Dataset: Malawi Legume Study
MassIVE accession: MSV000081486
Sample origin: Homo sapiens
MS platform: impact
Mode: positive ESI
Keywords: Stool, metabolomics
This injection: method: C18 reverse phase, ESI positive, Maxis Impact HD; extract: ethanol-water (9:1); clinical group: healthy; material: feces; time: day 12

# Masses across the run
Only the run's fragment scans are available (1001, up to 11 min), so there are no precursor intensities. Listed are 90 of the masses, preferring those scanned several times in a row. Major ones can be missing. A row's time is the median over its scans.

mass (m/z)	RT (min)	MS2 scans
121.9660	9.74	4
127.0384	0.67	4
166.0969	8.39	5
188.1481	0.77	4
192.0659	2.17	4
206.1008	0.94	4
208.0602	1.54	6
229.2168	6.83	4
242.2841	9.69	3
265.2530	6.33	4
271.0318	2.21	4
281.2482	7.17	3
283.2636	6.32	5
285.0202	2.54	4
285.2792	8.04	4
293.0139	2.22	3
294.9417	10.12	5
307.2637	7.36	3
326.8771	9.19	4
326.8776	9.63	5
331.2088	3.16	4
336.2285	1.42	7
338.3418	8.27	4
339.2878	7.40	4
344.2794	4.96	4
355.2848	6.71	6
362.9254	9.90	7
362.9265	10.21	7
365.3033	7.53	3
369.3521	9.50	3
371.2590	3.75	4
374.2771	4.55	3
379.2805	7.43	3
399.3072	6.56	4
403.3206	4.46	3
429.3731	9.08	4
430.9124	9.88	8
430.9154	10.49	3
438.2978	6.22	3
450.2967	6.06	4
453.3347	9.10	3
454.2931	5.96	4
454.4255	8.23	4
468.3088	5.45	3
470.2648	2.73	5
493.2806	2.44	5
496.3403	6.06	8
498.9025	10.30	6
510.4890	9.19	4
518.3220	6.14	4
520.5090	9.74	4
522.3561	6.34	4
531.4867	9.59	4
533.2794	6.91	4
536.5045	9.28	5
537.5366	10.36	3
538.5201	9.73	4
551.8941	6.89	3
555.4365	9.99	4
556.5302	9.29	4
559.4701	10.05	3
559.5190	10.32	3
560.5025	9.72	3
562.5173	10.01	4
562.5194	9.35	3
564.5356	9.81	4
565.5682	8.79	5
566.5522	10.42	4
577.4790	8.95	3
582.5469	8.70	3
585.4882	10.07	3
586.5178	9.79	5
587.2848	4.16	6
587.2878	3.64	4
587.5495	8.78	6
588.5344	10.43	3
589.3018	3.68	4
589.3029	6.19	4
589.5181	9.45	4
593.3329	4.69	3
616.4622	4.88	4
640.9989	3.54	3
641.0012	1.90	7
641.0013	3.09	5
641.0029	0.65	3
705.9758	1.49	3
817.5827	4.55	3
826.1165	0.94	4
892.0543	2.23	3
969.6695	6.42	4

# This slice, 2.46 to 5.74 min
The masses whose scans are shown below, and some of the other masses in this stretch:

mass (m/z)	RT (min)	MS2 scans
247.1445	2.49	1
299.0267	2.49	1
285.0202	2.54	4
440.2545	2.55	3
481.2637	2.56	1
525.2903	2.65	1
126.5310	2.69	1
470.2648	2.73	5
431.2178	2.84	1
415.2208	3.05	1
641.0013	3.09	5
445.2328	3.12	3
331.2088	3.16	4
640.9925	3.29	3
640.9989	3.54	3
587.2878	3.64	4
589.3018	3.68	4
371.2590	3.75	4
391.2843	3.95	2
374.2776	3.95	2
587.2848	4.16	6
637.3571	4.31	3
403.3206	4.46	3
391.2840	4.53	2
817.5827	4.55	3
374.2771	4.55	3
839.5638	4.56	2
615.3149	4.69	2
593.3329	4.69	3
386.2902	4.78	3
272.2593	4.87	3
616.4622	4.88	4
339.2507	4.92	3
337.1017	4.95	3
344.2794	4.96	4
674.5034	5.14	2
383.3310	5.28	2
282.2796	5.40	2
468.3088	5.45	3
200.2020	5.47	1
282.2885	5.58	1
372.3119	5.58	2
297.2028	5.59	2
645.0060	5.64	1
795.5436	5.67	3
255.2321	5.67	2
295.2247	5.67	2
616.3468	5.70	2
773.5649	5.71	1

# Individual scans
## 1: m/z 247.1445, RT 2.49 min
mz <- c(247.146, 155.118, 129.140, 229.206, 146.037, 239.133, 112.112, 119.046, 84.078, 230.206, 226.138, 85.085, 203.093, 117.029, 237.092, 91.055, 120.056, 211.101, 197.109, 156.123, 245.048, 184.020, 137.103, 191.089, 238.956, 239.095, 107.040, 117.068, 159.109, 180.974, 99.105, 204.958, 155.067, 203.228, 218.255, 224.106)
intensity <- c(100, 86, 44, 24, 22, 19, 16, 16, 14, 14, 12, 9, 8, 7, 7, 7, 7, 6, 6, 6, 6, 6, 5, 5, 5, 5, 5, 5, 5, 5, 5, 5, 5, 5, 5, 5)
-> Ion formula probably C14H19N2O2+. This scan alone may not settle the call.

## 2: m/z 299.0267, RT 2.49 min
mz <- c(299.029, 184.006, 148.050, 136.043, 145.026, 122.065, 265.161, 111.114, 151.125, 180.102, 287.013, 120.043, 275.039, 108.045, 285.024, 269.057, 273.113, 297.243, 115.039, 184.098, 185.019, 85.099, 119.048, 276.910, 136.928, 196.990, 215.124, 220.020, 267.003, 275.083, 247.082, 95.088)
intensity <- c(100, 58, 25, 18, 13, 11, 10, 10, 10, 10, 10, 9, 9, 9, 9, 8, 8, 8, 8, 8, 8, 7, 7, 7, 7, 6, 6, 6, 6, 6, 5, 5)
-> Low-mass fragments fit 115.039 C5H7O3+, 108.045 C6H6NO+. Candidate ion formulas, none certain: C10H11N4O3S2+, score 0.18. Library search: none.

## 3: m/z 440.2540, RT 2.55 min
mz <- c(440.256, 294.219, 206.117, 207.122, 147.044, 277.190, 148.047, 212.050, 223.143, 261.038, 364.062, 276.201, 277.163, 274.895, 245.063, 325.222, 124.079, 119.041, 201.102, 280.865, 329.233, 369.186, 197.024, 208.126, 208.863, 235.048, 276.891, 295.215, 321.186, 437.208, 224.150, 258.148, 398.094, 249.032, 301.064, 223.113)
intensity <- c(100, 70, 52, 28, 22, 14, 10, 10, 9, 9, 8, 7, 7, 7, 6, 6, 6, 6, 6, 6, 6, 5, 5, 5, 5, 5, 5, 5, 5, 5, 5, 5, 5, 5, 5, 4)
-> C25H34N3O4+; most likely C25H33N3O4 as [M+H]+. No structure assigned.
Chance of each structure for C25H33N3O4 [M+H]+: 13% O=C(C=Cc1ccc(O)cc1)NCCCCNCCCNC(=O)CCc1ccc(O)cc1 (in silico) | 87% not listed
Peak formulas, by exact mass: m/z 440.256 precursor | m/z 321.186 C22H25O2+ (loss of C3H9N3O2) | m/z 277.190 C16H25N2O2+ (loss of C9H9NO2) | m/z 258.148 C16H20NO2+ (loss of C9H14N2O2) | m/z 223.143 C12H19N2O2+ | m/z 223.113 C16H15O+ | m/z 206.117 C12H16NO2+ | m/z 201.102 C12H13N2O+ | m/z 147.044 C9H7O2+

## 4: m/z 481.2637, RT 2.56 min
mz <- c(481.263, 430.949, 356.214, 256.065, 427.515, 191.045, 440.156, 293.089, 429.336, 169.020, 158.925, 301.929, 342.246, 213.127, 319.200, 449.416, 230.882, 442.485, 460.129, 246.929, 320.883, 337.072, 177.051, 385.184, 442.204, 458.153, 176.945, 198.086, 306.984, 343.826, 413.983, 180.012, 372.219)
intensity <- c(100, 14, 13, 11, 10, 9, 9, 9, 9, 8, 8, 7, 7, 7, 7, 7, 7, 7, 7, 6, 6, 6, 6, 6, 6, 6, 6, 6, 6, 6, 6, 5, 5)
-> Ion formula probably C20H42NaO11+. This ion alone may not settle the call.

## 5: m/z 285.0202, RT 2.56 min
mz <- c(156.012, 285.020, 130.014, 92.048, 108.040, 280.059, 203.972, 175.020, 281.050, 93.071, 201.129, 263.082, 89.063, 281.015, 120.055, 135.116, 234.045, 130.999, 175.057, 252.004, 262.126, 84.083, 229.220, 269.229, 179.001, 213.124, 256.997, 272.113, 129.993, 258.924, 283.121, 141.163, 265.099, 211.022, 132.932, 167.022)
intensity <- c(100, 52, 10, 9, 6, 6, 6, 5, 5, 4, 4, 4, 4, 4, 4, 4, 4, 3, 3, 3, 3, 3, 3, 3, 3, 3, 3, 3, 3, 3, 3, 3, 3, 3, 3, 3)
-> [M+H]+ of C10H9ClN4O2S; best candidate, uncertain: Sulfachloropyridazine, Nc1ccc(S(=O)(=O)Nc2ccc(Cl)nn2)cc1. Class: Benzene and substituted derivatives.
Chance of each structure for C10H9ClN4O2S [M+H]+: 58% Sulfachloropyridazine, Nc1ccc(S(=O)(=O)Nc2ccc(Cl)nn2)cc1 | 35% Sulfaclozine, Nc1ccc(S(=O)(=O)Nc2cncc(Cl)n2)cc1 | 3% sulfachlorpyrazine, Nc1ccc(S(=O)(=O)Nc2cnc(Cl)cn2)cc1 | 4% not listed
Peak formulas, by exact mass: m/z 285.020 precursor | m/z 156.012 C6H6NO2S+ (loss of C4H4ClN3)

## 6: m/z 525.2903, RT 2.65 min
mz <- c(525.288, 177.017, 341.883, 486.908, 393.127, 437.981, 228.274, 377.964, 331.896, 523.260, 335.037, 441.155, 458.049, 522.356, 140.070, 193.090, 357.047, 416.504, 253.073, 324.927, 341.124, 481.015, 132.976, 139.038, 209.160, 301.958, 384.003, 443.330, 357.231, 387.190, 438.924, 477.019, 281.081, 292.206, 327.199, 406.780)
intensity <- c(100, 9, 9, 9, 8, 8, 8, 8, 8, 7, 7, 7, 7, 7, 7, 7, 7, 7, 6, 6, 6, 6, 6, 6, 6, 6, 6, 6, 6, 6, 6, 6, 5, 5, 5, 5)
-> Ion formula probably C22H46NaO12+. This ion alone may not settle the call.

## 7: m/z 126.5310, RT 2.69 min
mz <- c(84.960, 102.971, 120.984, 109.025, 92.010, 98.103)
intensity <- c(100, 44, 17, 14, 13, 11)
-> Likely inorganic or metal-containing ion.

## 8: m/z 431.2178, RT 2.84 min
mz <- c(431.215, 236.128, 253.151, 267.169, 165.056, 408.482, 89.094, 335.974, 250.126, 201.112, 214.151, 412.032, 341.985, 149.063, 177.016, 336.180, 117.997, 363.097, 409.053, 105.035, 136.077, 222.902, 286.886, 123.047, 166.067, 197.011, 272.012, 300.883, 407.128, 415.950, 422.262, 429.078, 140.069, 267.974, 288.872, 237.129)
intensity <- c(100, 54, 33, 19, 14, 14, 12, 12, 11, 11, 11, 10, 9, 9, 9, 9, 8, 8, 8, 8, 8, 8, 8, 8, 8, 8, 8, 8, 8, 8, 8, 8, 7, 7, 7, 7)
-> Ion formula probably C23H31N2O6+.

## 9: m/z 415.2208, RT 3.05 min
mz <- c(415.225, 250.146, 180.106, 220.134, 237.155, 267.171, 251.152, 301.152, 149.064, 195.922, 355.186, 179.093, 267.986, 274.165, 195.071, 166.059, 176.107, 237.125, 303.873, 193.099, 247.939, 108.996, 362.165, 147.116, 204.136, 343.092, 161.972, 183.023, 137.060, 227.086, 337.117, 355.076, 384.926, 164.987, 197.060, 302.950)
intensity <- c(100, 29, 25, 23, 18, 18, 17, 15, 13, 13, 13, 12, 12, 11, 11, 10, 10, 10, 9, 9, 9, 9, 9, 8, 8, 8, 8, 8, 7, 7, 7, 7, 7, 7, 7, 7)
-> Ion formula probably C23H31N2O5+. This scan alone may not settle the call.

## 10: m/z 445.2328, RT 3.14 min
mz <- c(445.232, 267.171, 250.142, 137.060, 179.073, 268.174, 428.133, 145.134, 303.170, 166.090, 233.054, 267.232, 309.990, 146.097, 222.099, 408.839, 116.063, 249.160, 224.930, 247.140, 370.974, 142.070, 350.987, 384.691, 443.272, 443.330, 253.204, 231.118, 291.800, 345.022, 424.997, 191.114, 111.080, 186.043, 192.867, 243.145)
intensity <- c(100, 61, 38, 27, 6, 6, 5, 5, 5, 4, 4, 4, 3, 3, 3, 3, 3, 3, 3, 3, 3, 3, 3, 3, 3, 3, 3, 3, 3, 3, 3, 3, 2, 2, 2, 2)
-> C24H33N2O6+; most likely C24H32N2O6 as [M+H]+. No structure assigned.
Chance of each structure for C24H32N2O6 [M+H]+: 43% JBIR-94, COc1cc(CCC(=O)NCCCCNC(=O)CCc2ccc(O)c(OC)c2)ccc1O | 57% not listed
Peak formulas, by exact mass: m/z 445.232 precursor | m/z 303.170 C17H23N2O3+ (loss of C7H10O3) | m/z 267.171 C14H23N2O3+ (loss of C10H10O3) | m/z 249.160 C14H21N2O2+ (loss of C10H12O4) | m/z 231.118 C18H15+ | m/z 179.073 C13H9N+• | m/z 146.097 C10H12N+ | m/z 145.134 C7H17N2O+ | m/z 137.060 C8H9O2+

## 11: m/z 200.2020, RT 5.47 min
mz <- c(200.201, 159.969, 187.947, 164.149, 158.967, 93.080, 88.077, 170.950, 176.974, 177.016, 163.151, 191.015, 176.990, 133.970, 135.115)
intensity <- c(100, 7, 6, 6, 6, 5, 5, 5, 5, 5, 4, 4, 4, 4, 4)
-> Ion formula probably C12H26NO+. This scan alone may not settle the call.

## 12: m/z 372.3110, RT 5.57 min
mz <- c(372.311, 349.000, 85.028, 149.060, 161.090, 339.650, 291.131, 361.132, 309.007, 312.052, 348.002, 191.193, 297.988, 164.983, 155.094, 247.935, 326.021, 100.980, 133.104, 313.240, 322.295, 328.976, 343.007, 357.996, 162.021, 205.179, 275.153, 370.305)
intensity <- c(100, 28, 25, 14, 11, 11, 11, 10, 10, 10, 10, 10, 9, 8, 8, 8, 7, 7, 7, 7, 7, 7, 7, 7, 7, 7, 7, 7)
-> Composition C21H42NO4+; not identified further. This scan alone may not settle the call.

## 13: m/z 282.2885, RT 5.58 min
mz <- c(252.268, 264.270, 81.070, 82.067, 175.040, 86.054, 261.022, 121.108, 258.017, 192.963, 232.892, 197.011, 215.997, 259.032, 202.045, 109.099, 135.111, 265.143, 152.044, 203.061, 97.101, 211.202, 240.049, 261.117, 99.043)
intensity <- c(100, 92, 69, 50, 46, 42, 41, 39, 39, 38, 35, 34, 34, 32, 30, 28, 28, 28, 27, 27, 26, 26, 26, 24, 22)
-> Low-mass fragments fit 97.101 C7H13+, 81.070 C6H9+. No confident formula. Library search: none.

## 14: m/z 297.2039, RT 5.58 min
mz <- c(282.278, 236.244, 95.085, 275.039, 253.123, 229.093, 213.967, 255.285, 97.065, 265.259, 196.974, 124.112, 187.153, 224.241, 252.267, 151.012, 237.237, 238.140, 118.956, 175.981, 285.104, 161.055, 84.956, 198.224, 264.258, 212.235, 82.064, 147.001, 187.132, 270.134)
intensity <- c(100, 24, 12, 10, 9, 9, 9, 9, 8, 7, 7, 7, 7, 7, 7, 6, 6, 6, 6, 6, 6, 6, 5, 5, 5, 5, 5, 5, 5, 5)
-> Ion formula probably C15H30NaO4+. This ion alone may not settle the call. Much of the strong signal is not assigned to this ion.

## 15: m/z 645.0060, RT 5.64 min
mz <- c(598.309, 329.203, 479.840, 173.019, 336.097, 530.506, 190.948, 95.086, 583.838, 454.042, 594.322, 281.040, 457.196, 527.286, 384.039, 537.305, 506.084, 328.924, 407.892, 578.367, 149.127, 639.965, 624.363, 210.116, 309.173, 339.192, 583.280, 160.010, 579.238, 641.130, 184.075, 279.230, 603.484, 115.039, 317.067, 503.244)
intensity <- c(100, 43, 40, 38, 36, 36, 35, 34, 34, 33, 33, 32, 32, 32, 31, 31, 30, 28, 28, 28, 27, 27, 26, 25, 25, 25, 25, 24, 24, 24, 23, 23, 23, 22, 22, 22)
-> Low-mass fragments fit 115.039 C5H7O3+, 95.086 C7H11+. No confident formula. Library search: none.

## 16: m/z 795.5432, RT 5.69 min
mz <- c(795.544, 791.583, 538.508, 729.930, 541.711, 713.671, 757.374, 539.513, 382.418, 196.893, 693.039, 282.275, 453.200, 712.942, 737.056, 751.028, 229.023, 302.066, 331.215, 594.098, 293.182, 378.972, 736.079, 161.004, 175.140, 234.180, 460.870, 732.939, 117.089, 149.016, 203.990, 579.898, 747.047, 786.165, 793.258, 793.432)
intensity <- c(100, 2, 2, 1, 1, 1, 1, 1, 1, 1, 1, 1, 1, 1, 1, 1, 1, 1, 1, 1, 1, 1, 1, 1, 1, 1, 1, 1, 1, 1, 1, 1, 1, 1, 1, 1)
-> Ion formula probably C39H80NaO14+. This ion alone may not settle the call.

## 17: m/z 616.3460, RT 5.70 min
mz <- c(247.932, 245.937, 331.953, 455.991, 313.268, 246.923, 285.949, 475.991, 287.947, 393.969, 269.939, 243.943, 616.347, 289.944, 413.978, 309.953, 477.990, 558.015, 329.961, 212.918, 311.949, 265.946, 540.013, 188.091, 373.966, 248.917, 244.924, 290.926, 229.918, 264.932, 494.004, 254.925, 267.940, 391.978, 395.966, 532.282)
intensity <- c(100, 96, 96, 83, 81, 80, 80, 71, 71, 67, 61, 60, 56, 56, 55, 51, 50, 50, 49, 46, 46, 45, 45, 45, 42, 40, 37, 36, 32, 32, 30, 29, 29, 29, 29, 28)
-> Ion formula probably C27H55NO12P+. This scan alone may not settle the call. Much of the strong signal is not assigned to this ion.

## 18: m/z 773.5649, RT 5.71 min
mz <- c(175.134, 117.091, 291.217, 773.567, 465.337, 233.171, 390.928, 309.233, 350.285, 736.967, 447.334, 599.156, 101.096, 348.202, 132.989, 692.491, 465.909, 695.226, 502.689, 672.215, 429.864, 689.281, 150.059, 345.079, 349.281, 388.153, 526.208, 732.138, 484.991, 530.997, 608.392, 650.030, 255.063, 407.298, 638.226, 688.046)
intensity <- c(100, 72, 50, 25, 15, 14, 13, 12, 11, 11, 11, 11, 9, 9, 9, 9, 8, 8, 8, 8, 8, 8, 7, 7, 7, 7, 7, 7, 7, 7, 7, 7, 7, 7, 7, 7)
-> [M+H]+ of C39H80O14; best candidate, uncertain: CC(O)COC(C)COC(C)COC(C)COC(C)COC(C)COC(C)COC(C)COC(C)COC(C)COC(C)COC(C)COC(C)CO. This scan alone may not settle the call.
Chance of each structure for C39H80O14 [M+H]+: 66% CC(O)COC(C)COC(C)COC(C)COC(C)COC(C)COC(C)COC(C)COC(C)COC(C)COC(C)COC(C)COC(C)CO | 34% not listed
Peak formulas, by exact mass: m/z 773.567 precursor | m/z 407.298 C21H43O7+ | m/z 291.217 C15H31O5+ | m/z 175.134 C9H19O3+ | m/z 117.091 C6H13O2+ | m/z 101.096 C6H13O+

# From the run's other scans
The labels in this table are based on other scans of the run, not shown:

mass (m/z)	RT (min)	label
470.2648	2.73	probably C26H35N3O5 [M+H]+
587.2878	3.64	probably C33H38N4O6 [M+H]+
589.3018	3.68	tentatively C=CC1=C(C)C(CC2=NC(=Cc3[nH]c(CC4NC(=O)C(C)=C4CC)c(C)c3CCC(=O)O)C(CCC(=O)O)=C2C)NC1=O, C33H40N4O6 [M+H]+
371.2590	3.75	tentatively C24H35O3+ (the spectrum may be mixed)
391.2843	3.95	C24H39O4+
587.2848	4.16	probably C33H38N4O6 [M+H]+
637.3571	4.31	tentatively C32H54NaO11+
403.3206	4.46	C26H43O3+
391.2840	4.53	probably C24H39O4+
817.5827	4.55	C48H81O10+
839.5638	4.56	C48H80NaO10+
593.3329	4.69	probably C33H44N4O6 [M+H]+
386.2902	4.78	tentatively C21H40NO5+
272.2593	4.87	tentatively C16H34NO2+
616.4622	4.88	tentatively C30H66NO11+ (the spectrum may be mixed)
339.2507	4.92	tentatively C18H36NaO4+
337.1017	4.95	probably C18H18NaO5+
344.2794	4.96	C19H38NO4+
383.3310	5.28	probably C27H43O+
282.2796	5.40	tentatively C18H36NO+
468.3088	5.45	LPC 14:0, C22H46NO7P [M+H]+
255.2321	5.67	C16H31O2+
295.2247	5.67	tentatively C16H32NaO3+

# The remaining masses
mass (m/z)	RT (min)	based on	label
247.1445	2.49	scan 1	tentatively C14H19N2O2+
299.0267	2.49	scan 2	unknown
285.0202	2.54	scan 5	tentatively Sulfachloropyridazine, C10H9ClN4O2S [M+H]+, often an added standard
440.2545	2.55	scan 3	probably C25H33N3O4 [M+H]+
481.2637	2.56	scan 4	tentatively C20H42NaO11+
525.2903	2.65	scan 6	tentatively C22H46NaO12+
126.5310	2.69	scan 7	probably an inorganic or metal-containing ion
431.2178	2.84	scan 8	tentatively C23H31N2O6+
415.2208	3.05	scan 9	tentatively C23H31N2O5+
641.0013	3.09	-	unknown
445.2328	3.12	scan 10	probably C24H32N2O6 [M+H]+
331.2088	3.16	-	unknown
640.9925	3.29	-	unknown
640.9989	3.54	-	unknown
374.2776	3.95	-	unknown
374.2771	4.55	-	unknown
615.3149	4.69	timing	probably [M+Na]+ of the molecule that gives 593.3329 (C33H44N4O6)
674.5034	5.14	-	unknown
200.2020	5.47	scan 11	tentatively C12H26NO+
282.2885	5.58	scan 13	unknown
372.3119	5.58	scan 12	probably C21H42NO4+
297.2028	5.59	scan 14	tentatively C15H30NaO4+ (the spectrum may be mixed)
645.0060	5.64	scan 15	unknown
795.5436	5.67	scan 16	tentatively C39H80NaO14+
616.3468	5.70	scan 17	tentatively C27H55NO12P+ (the spectrum may be mixed)
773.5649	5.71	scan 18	tentatively CC(O)COC(C)COC(C)COC(C)COC(C)COC(C)COC(C)COC(C)COC(C)COC(C)COC(C)COC(C)COC(C)CO, C39H80O14 [M+H]+, usually a lab contaminant

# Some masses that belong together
- At 4.69 min, 2 masses probably come from one molecule, C33H44N4O6: 593.3329 [M+H]+ and 615.3149 [M+Na]+.